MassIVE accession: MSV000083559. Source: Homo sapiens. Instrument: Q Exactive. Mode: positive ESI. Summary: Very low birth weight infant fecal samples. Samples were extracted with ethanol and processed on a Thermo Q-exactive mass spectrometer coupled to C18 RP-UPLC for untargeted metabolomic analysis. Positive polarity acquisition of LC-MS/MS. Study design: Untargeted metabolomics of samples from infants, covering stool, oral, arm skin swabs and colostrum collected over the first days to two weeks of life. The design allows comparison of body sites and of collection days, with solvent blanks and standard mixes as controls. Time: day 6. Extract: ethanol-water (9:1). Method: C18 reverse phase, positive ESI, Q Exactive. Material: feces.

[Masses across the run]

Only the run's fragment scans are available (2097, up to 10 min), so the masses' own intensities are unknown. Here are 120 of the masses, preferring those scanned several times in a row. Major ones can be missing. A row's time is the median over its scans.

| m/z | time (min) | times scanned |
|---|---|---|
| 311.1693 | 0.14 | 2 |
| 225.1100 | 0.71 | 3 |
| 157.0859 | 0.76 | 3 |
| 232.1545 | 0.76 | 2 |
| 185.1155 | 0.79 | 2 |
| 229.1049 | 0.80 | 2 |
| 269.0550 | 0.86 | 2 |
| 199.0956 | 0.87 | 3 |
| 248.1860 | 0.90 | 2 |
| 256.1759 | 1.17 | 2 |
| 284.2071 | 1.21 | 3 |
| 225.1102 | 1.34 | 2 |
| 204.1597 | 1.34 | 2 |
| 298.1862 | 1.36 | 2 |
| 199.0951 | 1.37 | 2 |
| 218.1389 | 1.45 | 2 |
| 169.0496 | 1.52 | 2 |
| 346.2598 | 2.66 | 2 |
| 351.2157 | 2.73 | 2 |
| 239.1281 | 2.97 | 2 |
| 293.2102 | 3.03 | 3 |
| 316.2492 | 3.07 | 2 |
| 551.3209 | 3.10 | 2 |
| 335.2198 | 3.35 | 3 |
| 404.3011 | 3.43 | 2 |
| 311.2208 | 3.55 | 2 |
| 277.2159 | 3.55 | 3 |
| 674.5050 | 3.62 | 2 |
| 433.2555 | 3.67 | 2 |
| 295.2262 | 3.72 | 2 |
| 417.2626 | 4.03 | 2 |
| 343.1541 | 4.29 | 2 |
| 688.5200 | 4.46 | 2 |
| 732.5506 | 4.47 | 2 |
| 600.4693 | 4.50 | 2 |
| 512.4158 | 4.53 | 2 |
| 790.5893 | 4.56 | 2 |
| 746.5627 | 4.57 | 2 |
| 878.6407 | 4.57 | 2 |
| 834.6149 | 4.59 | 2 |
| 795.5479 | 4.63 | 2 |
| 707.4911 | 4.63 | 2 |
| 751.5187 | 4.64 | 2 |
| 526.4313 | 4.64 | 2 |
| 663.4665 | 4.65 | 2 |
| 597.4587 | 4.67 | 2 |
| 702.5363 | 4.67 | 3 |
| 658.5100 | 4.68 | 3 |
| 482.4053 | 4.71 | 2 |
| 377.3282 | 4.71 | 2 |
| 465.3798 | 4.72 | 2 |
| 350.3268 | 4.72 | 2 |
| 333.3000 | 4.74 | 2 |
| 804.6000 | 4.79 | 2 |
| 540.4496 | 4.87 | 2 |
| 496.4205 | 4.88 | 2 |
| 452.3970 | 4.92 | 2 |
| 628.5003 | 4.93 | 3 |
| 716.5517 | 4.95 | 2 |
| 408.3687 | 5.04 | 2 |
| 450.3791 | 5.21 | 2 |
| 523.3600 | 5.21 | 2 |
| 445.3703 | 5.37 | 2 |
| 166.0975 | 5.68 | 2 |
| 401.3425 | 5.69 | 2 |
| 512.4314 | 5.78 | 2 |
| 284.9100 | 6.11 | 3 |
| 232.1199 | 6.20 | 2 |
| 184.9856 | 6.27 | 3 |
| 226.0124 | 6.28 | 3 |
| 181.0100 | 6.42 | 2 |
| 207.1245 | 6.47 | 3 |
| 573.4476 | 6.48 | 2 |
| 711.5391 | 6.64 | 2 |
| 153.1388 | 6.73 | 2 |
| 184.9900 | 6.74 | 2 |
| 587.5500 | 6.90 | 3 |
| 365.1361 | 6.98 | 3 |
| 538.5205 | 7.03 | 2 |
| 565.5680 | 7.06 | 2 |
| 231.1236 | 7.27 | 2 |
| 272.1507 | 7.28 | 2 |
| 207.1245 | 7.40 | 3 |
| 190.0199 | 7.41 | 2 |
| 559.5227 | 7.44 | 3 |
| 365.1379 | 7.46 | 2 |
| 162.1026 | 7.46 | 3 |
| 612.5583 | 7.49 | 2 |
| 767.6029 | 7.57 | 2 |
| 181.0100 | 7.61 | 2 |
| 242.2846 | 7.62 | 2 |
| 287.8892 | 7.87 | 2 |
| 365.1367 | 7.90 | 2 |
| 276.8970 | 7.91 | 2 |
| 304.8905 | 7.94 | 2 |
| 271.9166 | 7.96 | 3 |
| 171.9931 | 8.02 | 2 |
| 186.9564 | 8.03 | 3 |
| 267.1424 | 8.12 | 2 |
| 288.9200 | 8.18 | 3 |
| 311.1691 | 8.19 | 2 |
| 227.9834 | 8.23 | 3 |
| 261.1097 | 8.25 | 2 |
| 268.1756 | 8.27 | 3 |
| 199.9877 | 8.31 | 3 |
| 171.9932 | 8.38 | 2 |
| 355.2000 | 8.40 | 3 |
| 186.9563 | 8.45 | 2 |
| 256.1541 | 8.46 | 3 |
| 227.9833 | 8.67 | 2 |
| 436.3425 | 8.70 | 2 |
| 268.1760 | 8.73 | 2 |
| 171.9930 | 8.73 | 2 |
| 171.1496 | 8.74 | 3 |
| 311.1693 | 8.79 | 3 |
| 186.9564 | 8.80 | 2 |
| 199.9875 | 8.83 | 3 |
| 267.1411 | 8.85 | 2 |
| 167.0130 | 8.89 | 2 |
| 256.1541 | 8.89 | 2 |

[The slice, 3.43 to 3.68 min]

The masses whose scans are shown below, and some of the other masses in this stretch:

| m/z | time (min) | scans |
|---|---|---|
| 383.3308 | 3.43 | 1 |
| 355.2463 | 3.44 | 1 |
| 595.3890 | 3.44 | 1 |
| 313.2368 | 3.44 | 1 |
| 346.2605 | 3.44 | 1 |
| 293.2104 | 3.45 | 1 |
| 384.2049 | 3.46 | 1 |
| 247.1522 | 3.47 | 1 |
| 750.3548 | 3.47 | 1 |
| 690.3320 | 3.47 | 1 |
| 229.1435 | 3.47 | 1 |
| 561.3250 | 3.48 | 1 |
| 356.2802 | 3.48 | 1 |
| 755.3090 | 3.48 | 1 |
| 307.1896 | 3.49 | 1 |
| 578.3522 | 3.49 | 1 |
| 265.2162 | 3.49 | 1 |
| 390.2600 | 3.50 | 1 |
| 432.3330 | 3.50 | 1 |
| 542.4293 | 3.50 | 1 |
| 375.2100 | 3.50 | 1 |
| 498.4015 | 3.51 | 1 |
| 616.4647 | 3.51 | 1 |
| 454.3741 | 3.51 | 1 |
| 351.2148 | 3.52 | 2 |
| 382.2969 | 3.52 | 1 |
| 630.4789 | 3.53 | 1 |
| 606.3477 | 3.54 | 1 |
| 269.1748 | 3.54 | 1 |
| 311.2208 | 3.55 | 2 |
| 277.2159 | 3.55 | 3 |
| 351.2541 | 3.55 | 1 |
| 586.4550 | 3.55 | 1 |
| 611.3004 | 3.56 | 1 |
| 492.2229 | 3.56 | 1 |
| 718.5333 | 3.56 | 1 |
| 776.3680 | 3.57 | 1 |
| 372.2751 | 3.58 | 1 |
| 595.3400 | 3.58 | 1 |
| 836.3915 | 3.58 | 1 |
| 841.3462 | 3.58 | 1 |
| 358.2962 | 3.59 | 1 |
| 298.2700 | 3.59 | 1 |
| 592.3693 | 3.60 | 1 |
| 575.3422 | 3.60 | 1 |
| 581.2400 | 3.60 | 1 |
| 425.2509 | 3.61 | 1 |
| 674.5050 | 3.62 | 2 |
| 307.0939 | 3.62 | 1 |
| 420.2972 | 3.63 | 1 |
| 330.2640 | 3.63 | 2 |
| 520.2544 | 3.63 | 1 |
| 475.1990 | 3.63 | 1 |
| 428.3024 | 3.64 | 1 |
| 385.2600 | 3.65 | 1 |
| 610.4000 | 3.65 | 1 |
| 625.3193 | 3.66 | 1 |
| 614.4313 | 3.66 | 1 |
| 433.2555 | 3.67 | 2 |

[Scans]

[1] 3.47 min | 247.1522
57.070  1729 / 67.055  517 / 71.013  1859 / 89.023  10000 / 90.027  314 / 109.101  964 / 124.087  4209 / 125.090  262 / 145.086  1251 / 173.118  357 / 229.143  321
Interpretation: C12H23O5+; most likely C12H22O5 as [M+H]+. No structure assigned. This scan alone may not settle the call.
Ranked candidates for C12H22O5 [M+H]+: dibutyl (s)-malate, CCCCOC(=O)CC(O)C(=O)OCCCC (47%); something else (53%)
Peak assignments: 145.086 C7H13O3+ loss of C5H10O2; 109.101 C8H13+ loss of C4H10O5; 89.023 C3H5O3+ loss of C9H18O2; 71.013 C3H3O2+ loss of C9H20O3; 67.055 C5H7+ loss of C7H16O5; 57.070 C4H9+ loss of C8H14O5

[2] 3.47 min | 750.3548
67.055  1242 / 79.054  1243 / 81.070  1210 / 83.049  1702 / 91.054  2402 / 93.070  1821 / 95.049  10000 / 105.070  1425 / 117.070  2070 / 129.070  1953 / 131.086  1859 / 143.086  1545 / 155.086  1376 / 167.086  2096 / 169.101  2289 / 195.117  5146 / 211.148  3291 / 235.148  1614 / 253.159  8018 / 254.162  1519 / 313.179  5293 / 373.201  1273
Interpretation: C34H56NO17+; most likely C34H52O17 as [M+NH4]+. No structure assigned.
Peak assignments: 373.201 C22H29O5+; 313.179 C20H25O3+; 253.159 C18H21O+; 235.148 C18H19+; 211.148 C16H19+; 195.117 C15H15+; 169.101 C13H13+; 167.086 C13H11+; 155.086 C12H11+; 143.086 C11H11+; 131.086 C10H11+; 129.070 C10H9+; 117.070 C9H9+; 105.070 C8H9+; 95.049 C6H7O+; 93.070 C7H9+; 91.054 C7H7+; 83.049 C5H7O+; 81.070 C6H9+; 79.054 C6H7+; 67.055 C5H7+

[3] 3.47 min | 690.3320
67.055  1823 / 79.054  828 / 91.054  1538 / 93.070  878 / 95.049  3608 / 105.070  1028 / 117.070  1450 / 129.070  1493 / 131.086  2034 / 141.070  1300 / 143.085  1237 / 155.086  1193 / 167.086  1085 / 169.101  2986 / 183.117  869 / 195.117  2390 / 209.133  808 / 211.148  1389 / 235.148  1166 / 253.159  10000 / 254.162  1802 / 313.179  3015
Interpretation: C32H52NO15+; most likely C32H48O15 as [M+NH4]+. No structure assigned.
Peak assignments: 313.179 C20H25O3+; 253.159 C18H21O+; 235.148 C18H19+; 211.148 C16H19+; 209.133 C16H17+; 195.117 C15H15+; 183.117 C14H15+; 169.101 C13H13+; 167.086 C13H11+; 155.086 C12H11+; 143.085 C11H11+; 141.070 C11H9+; 131.086 C10H11+; 129.070 C10H9+; 117.070 C9H9+; 105.070 C8H9+; 95.049 C6H7O+; 93.070 C7H9+; 91.054 C7H7+; 79.054 C6H7+; 67.055 C5H7+

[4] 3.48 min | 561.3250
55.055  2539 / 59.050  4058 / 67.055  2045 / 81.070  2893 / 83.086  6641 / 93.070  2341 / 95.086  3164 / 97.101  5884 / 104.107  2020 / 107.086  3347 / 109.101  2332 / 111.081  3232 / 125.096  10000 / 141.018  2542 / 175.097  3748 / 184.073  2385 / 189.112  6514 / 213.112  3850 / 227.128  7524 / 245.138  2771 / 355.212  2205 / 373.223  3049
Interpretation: Best ion formula, uncertain: C28H49O11+.
Peak assignments: 373.223 C19H33O7+ loss of C9H16O4; 355.212 C19H31O6+; 245.138 C12H21O5+; 227.128 C12H19O4+; 213.112 C11H17O4+; 189.112 C9H17O4+; 175.097 C8H15O4+; 141.018 C6H5O4+; 125.096 C8H13O+; 111.081 C7H11O+; 109.101 C8H13+; 107.086 C8H11+; 97.101 C7H13+; 95.086 C7H11+; 93.070 C7H9+; 83.086 C6H11+; 81.070 C6H9+; 67.055 C5H7+; 59.050 C3H7O+; 55.055 C4H7+

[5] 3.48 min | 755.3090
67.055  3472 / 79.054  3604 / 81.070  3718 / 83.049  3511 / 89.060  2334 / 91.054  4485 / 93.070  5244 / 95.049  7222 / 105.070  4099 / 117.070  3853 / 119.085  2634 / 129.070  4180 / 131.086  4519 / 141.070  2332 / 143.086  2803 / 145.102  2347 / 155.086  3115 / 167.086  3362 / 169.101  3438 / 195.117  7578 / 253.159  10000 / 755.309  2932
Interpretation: Appears at about the same time as scan 2, and together they fit one molecule, C34H52O17, as [M+NH4]+ there and [M+Na]+ here. So this ion is probably C34H52NaO17+.
Peak assignments: 755.309 precursor; 253.159 C18H21O+; 195.117 C15H15+; 169.101 C13H13+; 167.086 C13H11+; 155.086 C12H11+; 145.102 C11H13+; 143.086 C11H11+; 141.070 C11H9+; 131.086 C10H11+; 129.070 C10H9+; 119.085 C9H11+; 117.070 C9H9+; 105.070 C8H9+; 95.049 C6H7O+; 93.070 C7H9+; 91.054 C7H7+; 89.060 C4H9O2+; 83.049 C5H7O+; 81.070 C6H9+; 79.054 C6H7+; 67.055 C5H7+

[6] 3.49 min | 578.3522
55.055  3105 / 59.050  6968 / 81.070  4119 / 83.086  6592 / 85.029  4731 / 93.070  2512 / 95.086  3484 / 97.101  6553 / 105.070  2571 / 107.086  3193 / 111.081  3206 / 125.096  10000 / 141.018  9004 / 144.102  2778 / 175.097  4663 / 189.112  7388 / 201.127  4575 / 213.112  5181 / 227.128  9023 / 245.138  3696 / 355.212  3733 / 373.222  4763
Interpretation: Best ion formula, uncertain: C28H52NO11+.
Peak assignments: 373.222 C19H33O7+; 355.212 C19H31O6+; 245.138 C12H21O5+; 227.128 C12H19O4+; 213.112 C11H17O4+; 201.127 C14H17O+; 189.112 C9H17O4+; 175.097 C8H15O4+; 141.018 C6H5O4+; 125.096 C8H13O+; 111.081 C7H11O+; 107.086 C8H11+; 105.070 C8H9+; 97.101 C7H13+; 95.086 C7H11+; 93.070 C7H9+; 85.029 C4H5O2+; 83.086 C6H11+; 81.070 C6H9+; 59.050 C3H7O+; 55.055 C4H7+

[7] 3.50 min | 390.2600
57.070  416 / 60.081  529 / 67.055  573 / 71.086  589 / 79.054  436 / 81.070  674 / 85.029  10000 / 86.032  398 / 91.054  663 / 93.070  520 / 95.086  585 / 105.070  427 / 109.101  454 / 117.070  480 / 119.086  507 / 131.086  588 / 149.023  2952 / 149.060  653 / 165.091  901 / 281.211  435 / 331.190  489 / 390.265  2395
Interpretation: By mass alone: 131.086 C10H11+, 119.086 C9H11+, 95.086 C7H11+, 93.070 C7H9+, 91.054 C7H7+, 85.029 C4H5O2+, 81.070 C6H9+, 71.086 C5H11+, 67.055 C5H7+, 60.081 C3H10N+. Often a marker: 85.029 (the acylcarnitine marker); isomers are possible. Formula: undetermined. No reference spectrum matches.

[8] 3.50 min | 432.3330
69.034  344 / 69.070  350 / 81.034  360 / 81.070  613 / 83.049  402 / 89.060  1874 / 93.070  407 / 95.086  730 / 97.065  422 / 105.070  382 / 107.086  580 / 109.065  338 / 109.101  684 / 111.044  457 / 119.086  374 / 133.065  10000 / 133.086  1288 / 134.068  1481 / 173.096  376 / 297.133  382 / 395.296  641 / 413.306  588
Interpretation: Best ion formula, uncertain: C23H46NO6+. The call may need more than this one scan.
Peak assignments: 133.065 C9H9O+; 111.044 C6H7O2+; 109.101 C8H13+; 107.086 C8H11+; 97.065 C6H9O+; 95.086 C7H11+; 93.070 C7H9+; 83.049 C5H7O+; 81.070 C6H9+

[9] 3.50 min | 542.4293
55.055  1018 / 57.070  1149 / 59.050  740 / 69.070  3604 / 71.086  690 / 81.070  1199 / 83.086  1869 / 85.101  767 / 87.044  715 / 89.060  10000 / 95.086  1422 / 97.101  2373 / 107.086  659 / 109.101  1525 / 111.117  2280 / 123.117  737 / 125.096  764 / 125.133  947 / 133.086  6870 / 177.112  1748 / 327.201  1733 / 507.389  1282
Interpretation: C27H60NO9+; most likely C27H56O9 as [M+NH4]+. No structure assigned. Class: Organooxygen compounds.
Ranked candidates for C27H56O9 [M+NH4]+: CCCCCCCCCCCC(O)COCCOCCOCCOCCOCCOCCOCCO (in silico) (9%); CCCCCCCCCCCCOCOCCOCCOCCOCCOCCOCCOCCO (5%); something else (86%)
Peak assignments: 507.389 C27H55O8+ loss of H2O + NH3; 327.201 C14H31O8+; 177.112 C8H17O4+; 125.133 C9H17+; 125.096 C8H13O+; 123.117 C9H15+; 111.117 C8H15+; 109.101 C8H13+; 107.086 C8H11+; 97.101 C7H13+; 95.086 C7H11+; 89.060 C4H9O2+; 87.044 C4H7O2+; 85.101 C6H13+; 83.086 C6H11+; 81.070 C6H9+; 71.086 C5H11+; 69.070 C5H9+; 59.050 C3H7O+; 57.070 C4H9+; 55.055 C4H7+

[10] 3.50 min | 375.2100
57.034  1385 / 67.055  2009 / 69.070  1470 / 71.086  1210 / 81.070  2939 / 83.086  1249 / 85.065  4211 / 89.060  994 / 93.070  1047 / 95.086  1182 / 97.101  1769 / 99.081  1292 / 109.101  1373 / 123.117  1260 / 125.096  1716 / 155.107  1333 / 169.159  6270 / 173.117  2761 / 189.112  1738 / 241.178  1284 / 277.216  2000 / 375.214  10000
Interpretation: By mass alone: 123.117 C9H15+, 109.101 C8H13+, 97.101 C7H13+, 95.086 C7H11+, 93.070 C7H9+, 89.060 C4H9O2+, 83.086 C6H11+, 81.070 C6H9+, 71.086 C5H11+, 69.070 C5H9+, 67.055 C5H7+, 57.034 C3H5O+. Often a marker: 89.060 (polyethylene glycol unit); isomers are possible. Formula: undetermined. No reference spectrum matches.

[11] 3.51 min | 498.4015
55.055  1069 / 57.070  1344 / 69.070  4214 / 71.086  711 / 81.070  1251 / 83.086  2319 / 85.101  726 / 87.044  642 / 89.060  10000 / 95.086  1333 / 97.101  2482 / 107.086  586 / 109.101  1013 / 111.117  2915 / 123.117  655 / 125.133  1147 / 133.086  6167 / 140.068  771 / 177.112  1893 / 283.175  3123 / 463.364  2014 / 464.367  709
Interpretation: C25H56NO8+; most likely C25H52O8 as [M+NH4]+. No structure assigned.
Ranked candidates for C25H52O8 [M+NH4]+: CCCCCCCCCCCC(O)COCCOCCOCCOCCOCCOCCO (in silico) (10%); CCCCCCCCCCCOCCOCCOCCOCCOCCOCCOCCO (4%); something else (86%)
Peak assignments: 463.364 C25H51O7+ loss of H2O + NH3; 283.175 C12H27O7+; 177.112 C8H17O4+; 125.133 C9H17+; 123.117 C9H15+; 111.117 C8H15+; 109.101 C8H13+; 107.086 C8H11+; 97.101 C7H13+; 95.086 C7H11+; 89.060 C4H9O2+; 87.044 C4H7O2+; 85.101 C6H13+; 83.086 C6H11+; 81.070 C6H9+; 71.086 C5H11+; 69.070 C5H9+; 57.070 C4H9+; 55.055 C4H7+

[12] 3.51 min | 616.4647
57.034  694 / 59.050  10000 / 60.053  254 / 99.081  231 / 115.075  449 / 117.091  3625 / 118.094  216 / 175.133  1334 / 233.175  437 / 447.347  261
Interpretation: [M+NH4]+ of C30H62O11, probably PPG (10), CC(O)COC(C)COC(C)COC(C)COC(C)COC(C)COC(C)COC(C)COC(C)COC(C)CO. Class: Organooxygen compounds.
Ranked candidates for C30H62O11 [M+NH4]+: PPG (10), CC(O)COC(C)COC(C)COC(C)COC(C)COC(C)COC(C)COC(C)COC(C)COC(C)CO (81%); CC(O)COC(C)COC(C)COC(C)COC(C)COCC(C)OCC(C)OCC(C)OCC(C)OCC(C)O (6%); something else (13%)
Peak assignments: 233.175 C12H25O4+; 175.133 C9H19O3+; 117.091 C6H13O2+; 115.075 C6H11O2+; 59.050 C3H7O+; 57.034 C3H5O+

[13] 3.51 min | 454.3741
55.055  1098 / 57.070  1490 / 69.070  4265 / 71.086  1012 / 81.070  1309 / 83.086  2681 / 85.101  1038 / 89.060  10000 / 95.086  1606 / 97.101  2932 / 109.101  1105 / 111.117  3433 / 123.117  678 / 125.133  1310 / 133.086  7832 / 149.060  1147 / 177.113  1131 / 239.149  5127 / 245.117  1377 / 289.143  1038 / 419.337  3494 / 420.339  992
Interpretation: C23H52NO7+; most likely C23H48O7 as [M+NH4]+. No structure assigned.
Peak assignments: 419.337 C23H47O6+ loss of H2O + NH3; 239.149 C10H23O6+; 177.113 C8H17O4+; 149.060 C9H9O2+; 125.133 C9H17+; 123.117 C9H15+; 111.117 C8H15+; 109.101 C8H13+; 97.101 C7H13+; 95.086 C7H11+; 89.060 C4H9O2+; 85.101 C6H13+; 83.086 C6H11+; 81.070 C6H9+; 71.086 C5H11+; 69.070 C5H9+; 57.070 C4H9+; 55.055 C4H7+

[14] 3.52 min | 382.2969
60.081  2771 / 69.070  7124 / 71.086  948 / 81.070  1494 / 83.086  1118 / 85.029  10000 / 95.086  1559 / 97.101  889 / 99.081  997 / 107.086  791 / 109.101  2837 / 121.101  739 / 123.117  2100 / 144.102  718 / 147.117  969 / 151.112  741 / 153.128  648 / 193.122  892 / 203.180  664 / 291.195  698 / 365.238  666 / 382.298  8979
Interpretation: Ion formula C22H40NO4+; adduct and structure open.
Peak assignments: 382.298 precursor; 203.180 C15H23+ loss of C7H17NO4; 193.122 C12H17O2+ loss of C10H23NO2; 153.128 C10H17O+; 151.112 C10H15O+; 147.117 C11H15+; 144.102 C7H14NO2+; 123.117 C9H15+; 121.101 C9H13+; 109.101 C8H13+; 107.086 C8H11+; 99.081 C6H11O+; 97.101 C7H13+; 95.086 C7H11+; 85.029 C4H5O2+; 83.086 C6H11+; 81.070 C6H9+; 71.086 C5H11+; 69.070 C5H9+; 60.081 C3H10N+

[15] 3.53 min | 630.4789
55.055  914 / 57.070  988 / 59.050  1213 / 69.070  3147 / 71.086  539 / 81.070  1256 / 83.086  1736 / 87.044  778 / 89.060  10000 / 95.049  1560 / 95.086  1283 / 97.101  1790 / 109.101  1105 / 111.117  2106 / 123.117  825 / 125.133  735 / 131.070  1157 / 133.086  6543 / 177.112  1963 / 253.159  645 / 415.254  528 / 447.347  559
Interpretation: C31H68NO11+; most likely C31H64O11 as [M+NH4]+. No structure assigned.
Ranked candidates for C31H64O11 [M+NH4]+: CCCCCCCCCCCC(O)COCCOCCOCCOCCOCCOCCOCCOCCOCCO (in silico) (7%); CCCCCCCCCCCOCCOCCOCCOCCOCCOCCOCCOCCOCCOCCO (3%); something else (90%)
Peak assignments: 415.254 C18H39O10+; 253.159 C18H21O+; 177.112 C8H17O4+; 131.070 C6H11O3+; 125.133 C9H17+; 123.117 C9H15+; 111.117 C8H15+; 109.101 C8H13+; 97.101 C7H13+; 95.086 C7H11+; 95.049 C6H7O+; 89.060 C4H9O2+; 87.044 C4H7O2+; 83.086 C6H11+; 81.070 C6H9+; 71.086 C5H11+; 69.070 C5H9+; 59.050 C3H7O+; 57.070 C4H9+; 55.055 C4H7+

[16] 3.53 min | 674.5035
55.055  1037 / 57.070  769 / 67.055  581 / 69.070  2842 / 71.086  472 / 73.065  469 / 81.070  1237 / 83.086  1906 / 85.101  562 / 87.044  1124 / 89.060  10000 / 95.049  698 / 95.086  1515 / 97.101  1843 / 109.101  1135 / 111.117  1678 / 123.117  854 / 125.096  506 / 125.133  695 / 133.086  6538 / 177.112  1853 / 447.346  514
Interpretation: [M+NH4]+ of C33H68O12; a weak lead is CCCCCCCCCCCOCCOCCOCCOCCOCCOCCOCCOCCOCCOCCOCCO or something close to it.
Peak assignments: 177.112 C8H17O4+; 125.133 C9H17+; 125.096 C8H13O+; 123.117 C9H15+; 111.117 C8H15+; 109.101 C8H13+; 97.101 C7H13+; 95.086 C7H11+; 95.049 C6H7O+; 89.060 C4H9O2+; 87.044 C4H7O2+; 85.101 C6H13+; 83.086 C6H11+; 81.070 C6H9+; 73.065 C4H9O+; 71.086 C5H11+; 69.070 C5H9+; 67.055 C5H7+; 57.070 C4H9+; 55.055 C4H7+

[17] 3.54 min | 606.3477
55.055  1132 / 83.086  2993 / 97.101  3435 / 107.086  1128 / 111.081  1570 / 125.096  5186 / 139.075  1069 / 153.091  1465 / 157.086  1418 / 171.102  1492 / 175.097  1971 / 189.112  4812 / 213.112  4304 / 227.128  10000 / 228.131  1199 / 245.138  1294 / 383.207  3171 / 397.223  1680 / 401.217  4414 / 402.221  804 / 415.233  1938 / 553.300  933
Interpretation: Best ion formula, uncertain: C29H52NO12+.
Peak assignments: 553.300 C29H45O10+ loss of 2 H2O + NH3; 415.233 C21H35O8+ loss of C8H17NO4; 401.217 C20H33O8+; 397.223 C21H33O7+; 383.207 C20H31O7+; 245.138 C12H21O5+; 227.128 C12H19O4+; 213.112 C11H17O4+; 189.112 C9H17O4+; 175.097 C8H15O4+; 171.102 C9H15O3+; 157.086 C8H13O3+; 153.091 C9H13O2+; 139.075 C8H11O2+; 125.096 C8H13O+; 111.081 C7H11O+; 107.086 C8H11+; 97.101 C7H13+; 83.086 C6H11+; 55.055 C4H7+

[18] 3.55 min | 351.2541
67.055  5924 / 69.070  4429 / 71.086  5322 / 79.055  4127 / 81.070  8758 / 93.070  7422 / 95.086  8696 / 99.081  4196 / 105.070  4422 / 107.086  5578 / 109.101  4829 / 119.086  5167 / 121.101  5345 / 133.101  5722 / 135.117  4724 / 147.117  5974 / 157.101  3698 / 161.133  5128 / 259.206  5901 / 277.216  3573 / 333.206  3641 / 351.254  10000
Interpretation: Tentatively the lipid MG 18:3;O (C21H36O5, [M+H-H2O]+).
Peak assignments: 351.254 precursor; 277.216 C18H29O2+ loss of C3H6O2; 259.206 C18H27O+ loss of C3H8O3; 161.133 C12H17+ loss of C9H18O4; 157.101 C12H13+; 147.117 C11H15+; 135.117 C10H15+; 121.101 C9H13+; 119.086 C9H11+; 109.101 C8H13+; 107.086 C8H11+; 105.070 C8H9+; 99.081 C6H11O+; 95.086 C7H11+; 93.070 C7H9+; 81.070 C6H9+; 79.055 C6H7+; 71.086 C5H11+; 69.070 C5H9+; 67.055 C5H7+

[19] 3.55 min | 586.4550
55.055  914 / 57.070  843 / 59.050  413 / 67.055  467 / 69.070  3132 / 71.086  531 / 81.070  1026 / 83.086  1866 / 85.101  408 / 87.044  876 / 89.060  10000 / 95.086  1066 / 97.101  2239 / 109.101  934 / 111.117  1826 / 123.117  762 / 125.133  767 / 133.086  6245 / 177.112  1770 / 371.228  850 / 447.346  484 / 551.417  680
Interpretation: C29H64NO10+; most likely C29H60O10 as [M+NH4]+. No structure assigned.
Ranked candidates for C29H60O10 [M+NH4]+: CCCCCCCCCCCC(O)COCCOCCOCCOCCOCCOCCOCCOCCO (in silico) (11%); CCCCCCCCCCCOCCOCCOCCOCCOCCOCCOCCOCCOCCO (5%); something else (84%)
Peak assignments: 551.417 C29H59O9+ loss of H2O + NH3; 371.228 C16H35O9+; 177.112 C8H17O4+; 125.133 C9H17+; 123.117 C9H15+; 111.117 C8H15+; 109.101 C8H13+; 97.101 C7H13+; 95.086 C7H11+; 89.060 C4H9O2+; 87.044 C4H7O2+; 85.101 C6H13+; 83.086 C6H11+; 81.070 C6H9+; 71.086 C5H11+; 69.070 C5H9+; 67.055 C5H7+; 59.050 C3H7O+; 57.070 C4H9+; 55.055 C4H7+

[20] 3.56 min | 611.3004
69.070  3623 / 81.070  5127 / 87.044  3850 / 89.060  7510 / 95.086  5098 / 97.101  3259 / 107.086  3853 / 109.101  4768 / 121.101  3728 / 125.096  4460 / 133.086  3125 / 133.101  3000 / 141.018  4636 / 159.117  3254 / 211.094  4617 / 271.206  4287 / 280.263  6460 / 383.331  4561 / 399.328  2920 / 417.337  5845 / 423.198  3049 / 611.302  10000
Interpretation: Best ion formula, uncertain: C38H43O7+. This scan alone may not settle the call.
Ranked candidates for C38H42O7 [M+H]+: Blepharocalyxin C, Oc1ccc(C=CC(CC(O)CCc2ccc(O)cc2)C2C(O)CC(CCc3ccc(O)cc3)OC2c2ccc(O)cc2)cc1 (8%); Oc1ccc(C=CC(C(O)CCCc2ccc(O)cc2)C2C(O)CC(CCc3ccc(O)cc3)OC2c2ccc(O)cc2)cc1 (3%); something else (89%)
Peak assignments: 611.302 precursor; 423.198 C29H27O3+ loss of C9H16O4; 271.206 C19H27O+; 159.117 C12H15+; 141.018 C6H5O4+; 125.096 C8H13O+; 121.101 C9H13+; 109.101 C8H13+; 107.086 C8H11+; 97.101 C7H13+; 95.086 C7H11+; 87.044 C4H7O2+; 81.070 C6H9+; 69.070 C5H9+

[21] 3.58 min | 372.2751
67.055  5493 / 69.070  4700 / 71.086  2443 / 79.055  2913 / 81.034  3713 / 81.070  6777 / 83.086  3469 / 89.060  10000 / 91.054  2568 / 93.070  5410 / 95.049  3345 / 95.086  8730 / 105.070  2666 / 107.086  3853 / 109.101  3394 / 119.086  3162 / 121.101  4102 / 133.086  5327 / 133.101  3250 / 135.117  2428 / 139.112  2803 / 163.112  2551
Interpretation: Ion formula C20H38NO5+; adduct and structure open.
Peak assignments: 163.112 C11H15O+; 139.112 C9H15O+; 135.117 C10H15+; 121.101 C9H13+; 119.086 C9H11+; 109.101 C8H13+; 107.086 C8H11+; 105.070 C8H9+; 95.086 C7H11+; 95.049 C6H7O+; 93.070 C7H9+; 91.054 C7H7+; 83.086 C6H11+; 81.070 C6H9+; 81.034 C5H5O+; 79.055 C6H7+; 71.086 C5H11+; 69.070 C5H9+; 67.055 C5H7+

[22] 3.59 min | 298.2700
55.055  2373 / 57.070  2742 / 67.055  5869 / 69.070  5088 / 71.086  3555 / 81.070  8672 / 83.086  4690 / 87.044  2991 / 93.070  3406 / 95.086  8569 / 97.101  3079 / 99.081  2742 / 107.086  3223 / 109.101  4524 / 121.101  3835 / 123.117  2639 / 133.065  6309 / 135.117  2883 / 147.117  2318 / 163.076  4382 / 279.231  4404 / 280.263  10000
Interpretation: By mass alone: 97.101 C7H13+, 95.086 C7H11+, 93.070 C7H9+, 87.044 C4H7O2+, 83.086 C6H11+, 81.070 C6H9+, 71.086 C5H11+, 69.070 C5H9+, 67.055 C5H7+, 57.070 C4H9+, 55.055 C4H7+. Formula: undetermined. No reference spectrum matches.

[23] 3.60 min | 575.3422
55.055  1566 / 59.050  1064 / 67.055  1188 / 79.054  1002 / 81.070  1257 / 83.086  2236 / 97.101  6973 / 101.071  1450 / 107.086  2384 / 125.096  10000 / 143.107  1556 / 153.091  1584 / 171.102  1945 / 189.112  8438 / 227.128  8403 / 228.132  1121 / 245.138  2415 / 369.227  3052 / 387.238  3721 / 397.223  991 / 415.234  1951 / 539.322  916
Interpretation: Best ion formula, uncertain: C29H51O11+.
Peak assignments: 539.322 C29H47O9+ loss of 2 H2O; 415.234 C21H35O8+ loss of C8H16O3; 397.223 C21H33O7+ loss of C8H18O4; 387.238 C20H35O7+ loss of C9H16O4; 369.227 C20H33O6+; 245.138 C12H21O5+; 227.128 C12H19O4+; 189.112 C9H17O4+; 171.102 C9H15O3+; 153.091 C9H13O2+; 143.107 C8H15O2+; 125.096 C8H13O+; 107.086 C8H11+; 97.101 C7H13+; 83.086 C6H11+; 81.070 C6H9+; 79.054 C6H7+; 67.055 C5H7+; 59.050 C3H7O+; 55.055 C4H7+

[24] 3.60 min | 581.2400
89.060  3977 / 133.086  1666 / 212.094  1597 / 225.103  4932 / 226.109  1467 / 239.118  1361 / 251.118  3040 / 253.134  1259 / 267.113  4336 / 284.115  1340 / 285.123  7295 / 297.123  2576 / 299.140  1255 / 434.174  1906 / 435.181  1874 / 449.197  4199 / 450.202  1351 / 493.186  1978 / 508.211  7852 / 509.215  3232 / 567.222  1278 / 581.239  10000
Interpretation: Ion formula C33H33N4O6+; adduct and structure open. Class: Tetrapyrroles and derivatives.
Peak assignments: 581.239 precursor; 567.222 C32H31N4O6+ loss of CH2; 508.211 C32H30NO5+ loss of CH3N3O; 493.186 C29H25N4O4+ loss of C4H8O2; 449.197 C28H25N4O2+ loss of C5H8O4; 299.140 C17H19N2O3+; 297.123 C17H17N2O3+; 285.123 C16H17N2O3+; 284.115 C13H18NO6+; 267.113 C16H15N2O2+; 253.134 C16H17N2O+; 251.118 C16H15N2O+; 239.118 C15H15N2O+; 226.109 C14H14N2O+•; 225.103 C14H13N2O+; 212.094 C13H12N2O+•

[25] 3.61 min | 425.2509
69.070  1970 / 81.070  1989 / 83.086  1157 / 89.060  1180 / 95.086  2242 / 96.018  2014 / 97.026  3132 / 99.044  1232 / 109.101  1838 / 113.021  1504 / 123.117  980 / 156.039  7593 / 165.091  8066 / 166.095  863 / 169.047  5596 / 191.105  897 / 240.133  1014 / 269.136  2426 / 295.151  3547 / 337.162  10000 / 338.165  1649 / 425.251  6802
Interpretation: C21H38NaO7+; most likely C21H38O7 as [M+Na]+. No structure assigned.
Peak assignments: 425.251 precursor; 337.162 C16H26NaO6+ loss of C5H12O; 295.151 C14H24NaO5+ loss of C7H14O2; 269.136 C12H22NaO5+ loss of C9H16O2; 191.105 C10H16NaO2+; 169.047 C6H10NaO4+; 165.091 C10H13O2+; 123.117 C9H15+; 113.021 C3H6NaO3+; 109.101 C8H13+; 99.044 C5H7O2+; 97.026 C3H6NaO2+; 95.086 C7H11+; 89.060 C4H9O2+; 83.086 C6H11+; 81.070 C6H9+; 69.070 C5H9+

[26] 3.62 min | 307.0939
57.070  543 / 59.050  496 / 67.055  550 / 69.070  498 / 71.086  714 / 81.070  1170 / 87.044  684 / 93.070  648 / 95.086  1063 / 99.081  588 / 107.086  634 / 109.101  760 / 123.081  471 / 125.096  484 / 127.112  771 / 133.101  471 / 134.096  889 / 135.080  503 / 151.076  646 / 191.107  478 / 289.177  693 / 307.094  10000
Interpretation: C17H16NaO4+; most likely C17H16O4 as [M+Na]+. No structure assigned.
Peak assignments: 307.094 precursor; 151.076 C9H11O2+ loss of C8H5NaO2; 135.080 C9H11O+ loss of C8H5NaO3; 123.081 C8H11O+ loss of C9H5NaO3; 107.086 C8H11+; 99.081 C6H11O+; 95.086 C7H11+; 93.070 C7H9+; 87.044 C4H7O2+; 81.070 C6H9+; 71.086 C5H11+; 69.070 C5H9+; 67.055 C5H7+; 59.050 C3H7O+; 57.070 C4H9+

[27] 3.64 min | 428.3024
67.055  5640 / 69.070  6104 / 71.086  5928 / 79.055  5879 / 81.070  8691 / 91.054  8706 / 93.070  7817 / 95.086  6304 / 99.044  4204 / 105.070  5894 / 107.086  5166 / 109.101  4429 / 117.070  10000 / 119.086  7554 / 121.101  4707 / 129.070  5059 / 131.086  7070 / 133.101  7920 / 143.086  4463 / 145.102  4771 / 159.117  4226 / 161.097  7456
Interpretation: Level 4: C23H38O6 | [M+NH4]+.
Peak assignments: 161.097 C11H13O+; 159.117 C12H15+; 145.102 C11H13+; 143.086 C11H11+; 131.086 C10H11+; 129.070 C10H9+; 121.101 C9H13+; 119.086 C9H11+; 117.070 C9H9+; 109.101 C8H13+; 107.086 C8H11+; 105.070 C8H9+; 99.044 C5H7O2+; 95.086 C7H11+; 93.070 C7H9+; 91.054 C7H7+; 81.070 C6H9+; 79.055 C6H7+; 71.086 C5H11+; 69.070 C5H9+; 67.055 C5H7+

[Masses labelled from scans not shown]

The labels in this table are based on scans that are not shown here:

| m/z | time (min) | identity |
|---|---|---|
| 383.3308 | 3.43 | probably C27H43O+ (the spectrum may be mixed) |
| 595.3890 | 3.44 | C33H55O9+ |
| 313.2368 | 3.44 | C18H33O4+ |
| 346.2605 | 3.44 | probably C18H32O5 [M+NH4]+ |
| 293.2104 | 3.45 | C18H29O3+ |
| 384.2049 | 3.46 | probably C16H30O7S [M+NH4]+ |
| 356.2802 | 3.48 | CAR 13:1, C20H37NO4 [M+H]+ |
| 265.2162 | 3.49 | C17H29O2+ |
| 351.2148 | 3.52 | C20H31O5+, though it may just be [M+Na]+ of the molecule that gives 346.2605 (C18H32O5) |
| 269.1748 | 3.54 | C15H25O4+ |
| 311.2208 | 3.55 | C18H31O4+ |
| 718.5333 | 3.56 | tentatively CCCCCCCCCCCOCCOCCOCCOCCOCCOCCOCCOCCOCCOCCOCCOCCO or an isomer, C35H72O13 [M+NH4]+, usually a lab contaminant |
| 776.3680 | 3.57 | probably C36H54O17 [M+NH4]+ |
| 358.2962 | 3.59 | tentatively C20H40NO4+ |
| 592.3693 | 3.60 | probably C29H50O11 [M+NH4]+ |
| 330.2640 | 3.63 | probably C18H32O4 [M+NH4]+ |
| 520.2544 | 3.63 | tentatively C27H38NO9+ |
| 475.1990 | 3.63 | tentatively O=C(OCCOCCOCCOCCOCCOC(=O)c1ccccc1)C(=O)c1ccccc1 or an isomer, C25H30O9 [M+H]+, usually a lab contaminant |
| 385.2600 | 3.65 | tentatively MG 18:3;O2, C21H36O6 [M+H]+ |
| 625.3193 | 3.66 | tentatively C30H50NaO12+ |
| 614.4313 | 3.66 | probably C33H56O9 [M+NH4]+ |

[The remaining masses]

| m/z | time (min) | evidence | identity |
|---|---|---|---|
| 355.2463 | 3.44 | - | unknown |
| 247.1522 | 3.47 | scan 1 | probably C12H22O5 [M+H]+ |
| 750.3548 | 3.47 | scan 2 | probably C34H52O17 [M+NH4]+ |
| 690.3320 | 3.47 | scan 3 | probably C32H48O15 [M+NH4]+ |
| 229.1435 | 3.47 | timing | probably [M+H-H2O]+ of the molecule that gives 247.1522 (C12H22O5) |
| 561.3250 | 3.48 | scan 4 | tentatively C28H49O11+ |
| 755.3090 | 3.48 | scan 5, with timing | probably [M+Na]+ of the molecule that gives 750.3548 (C34H52O17) |
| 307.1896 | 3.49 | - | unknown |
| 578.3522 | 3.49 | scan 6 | tentatively C28H52NO11+ |
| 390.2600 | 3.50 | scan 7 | unknown |
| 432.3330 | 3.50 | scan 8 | tentatively C23H46NO6+ |
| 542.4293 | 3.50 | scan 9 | probably C27H56O9 [M+NH4]+, in a PEG-type series, so probably a contaminant |
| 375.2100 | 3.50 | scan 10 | unknown |
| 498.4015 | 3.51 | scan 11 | probably C25H52O8 [M+NH4]+, in a PEG-type series, so probably a contaminant |
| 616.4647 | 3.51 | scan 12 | likely PPG (10), C30H62O11 [M+NH4]+, usually a lab contaminant |
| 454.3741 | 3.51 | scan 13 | probably C23H48O7 [M+NH4]+, in a PEG-type series, so probably a contaminant |
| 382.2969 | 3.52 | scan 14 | C22H40NO4+ |
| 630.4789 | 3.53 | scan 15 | probably C31H64O11 [M+NH4]+, in a PEG-type series, so probably a contaminant |
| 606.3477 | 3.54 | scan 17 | tentatively C29H52NO12+ |
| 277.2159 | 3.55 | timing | probably [M+H-2H2O]+ of the molecule that gives 330.2640 (C18H32O4) |
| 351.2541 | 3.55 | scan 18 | tentatively MG 18:3;O, C21H36O5 [M+H-H2O]+ |
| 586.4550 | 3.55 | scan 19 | probably C29H60O10 [M+NH4]+, in a PEG-type series, so probably a contaminant |
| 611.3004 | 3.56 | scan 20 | tentatively C38H43O7+ |
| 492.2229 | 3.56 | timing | probably [M+NH4]+ of the molecule that gives 475.1990 (C25H30O9), usually a lab contaminant |
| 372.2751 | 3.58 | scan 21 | C20H38NO5+ |
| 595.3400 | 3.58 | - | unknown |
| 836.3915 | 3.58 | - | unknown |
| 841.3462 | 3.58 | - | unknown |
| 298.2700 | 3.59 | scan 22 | unknown |
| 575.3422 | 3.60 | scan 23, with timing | probably [M+H]+ of the molecule that gives 592.3693 (C29H50O11) |
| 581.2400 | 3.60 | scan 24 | C33H33N4O6+ |
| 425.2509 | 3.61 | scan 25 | probably C21H38O7 [M+Na]+ |
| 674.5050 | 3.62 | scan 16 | tentatively CCCCCCCCCCCOCCOCCOCCOCCOCCOCCOCCOCCOCCOCCOCCO or an isomer, C33H68O12 [M+NH4]+, usually a lab contaminant |
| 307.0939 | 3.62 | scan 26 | probably C17H16O4 [M+Na]+ |
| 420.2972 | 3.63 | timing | probably [M+NH4]+ of the molecule that gives 425.2509 (C21H38O7) |
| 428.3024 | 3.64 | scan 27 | probably C23H38O6 [M+NH4]+ |
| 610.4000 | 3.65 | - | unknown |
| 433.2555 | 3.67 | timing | probably [M+Na]+ of the molecule that gives 428.3024 (C23H38O6) |

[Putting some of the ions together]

- At 3.47 min, 2 masses probably come from one molecule, C12H22O5: 247.1522 [M+H]+ and 229.1435 [M+H-H2O]+.
- At 3.47 min, 2 masses probably come from one molecule, C34H52O17: 750.3548 [M+NH4]+ and 755.3090 [M+Na]+.
- At 3.60 min, 2 masses probably come from one molecule, C29H50O11: 592.3693 [M+NH4]+ and 575.3422 [M+H]+.
- At 3.61 min, 2 masses probably come from one molecule, C21H38O7: 425.2509 [M+Na]+ and 420.2972 [M+NH4]+.
- At 3.63 min, 2 masses probably come from one molecule, C18H32O4: 330.2640 [M+NH4]+ and 277.2159 [M+H-2H2O]+.
- At 3.63 min, 2 masses probably come from one molecule, tentatively O=C(OCCOCCOCCOCCOCCOC(=O)c1ccccc1)C(=O)c1ccccc1 or an isomer (C25H30O9), usually a lab contaminant: 475.1990 [M+H]+ and 492.2229 [M+NH4]+.
- At 3.64 min, 2 masses probably come from one molecule, C23H38O6: 428.3024 [M+NH4]+ and 433.2555 [M+Na]+.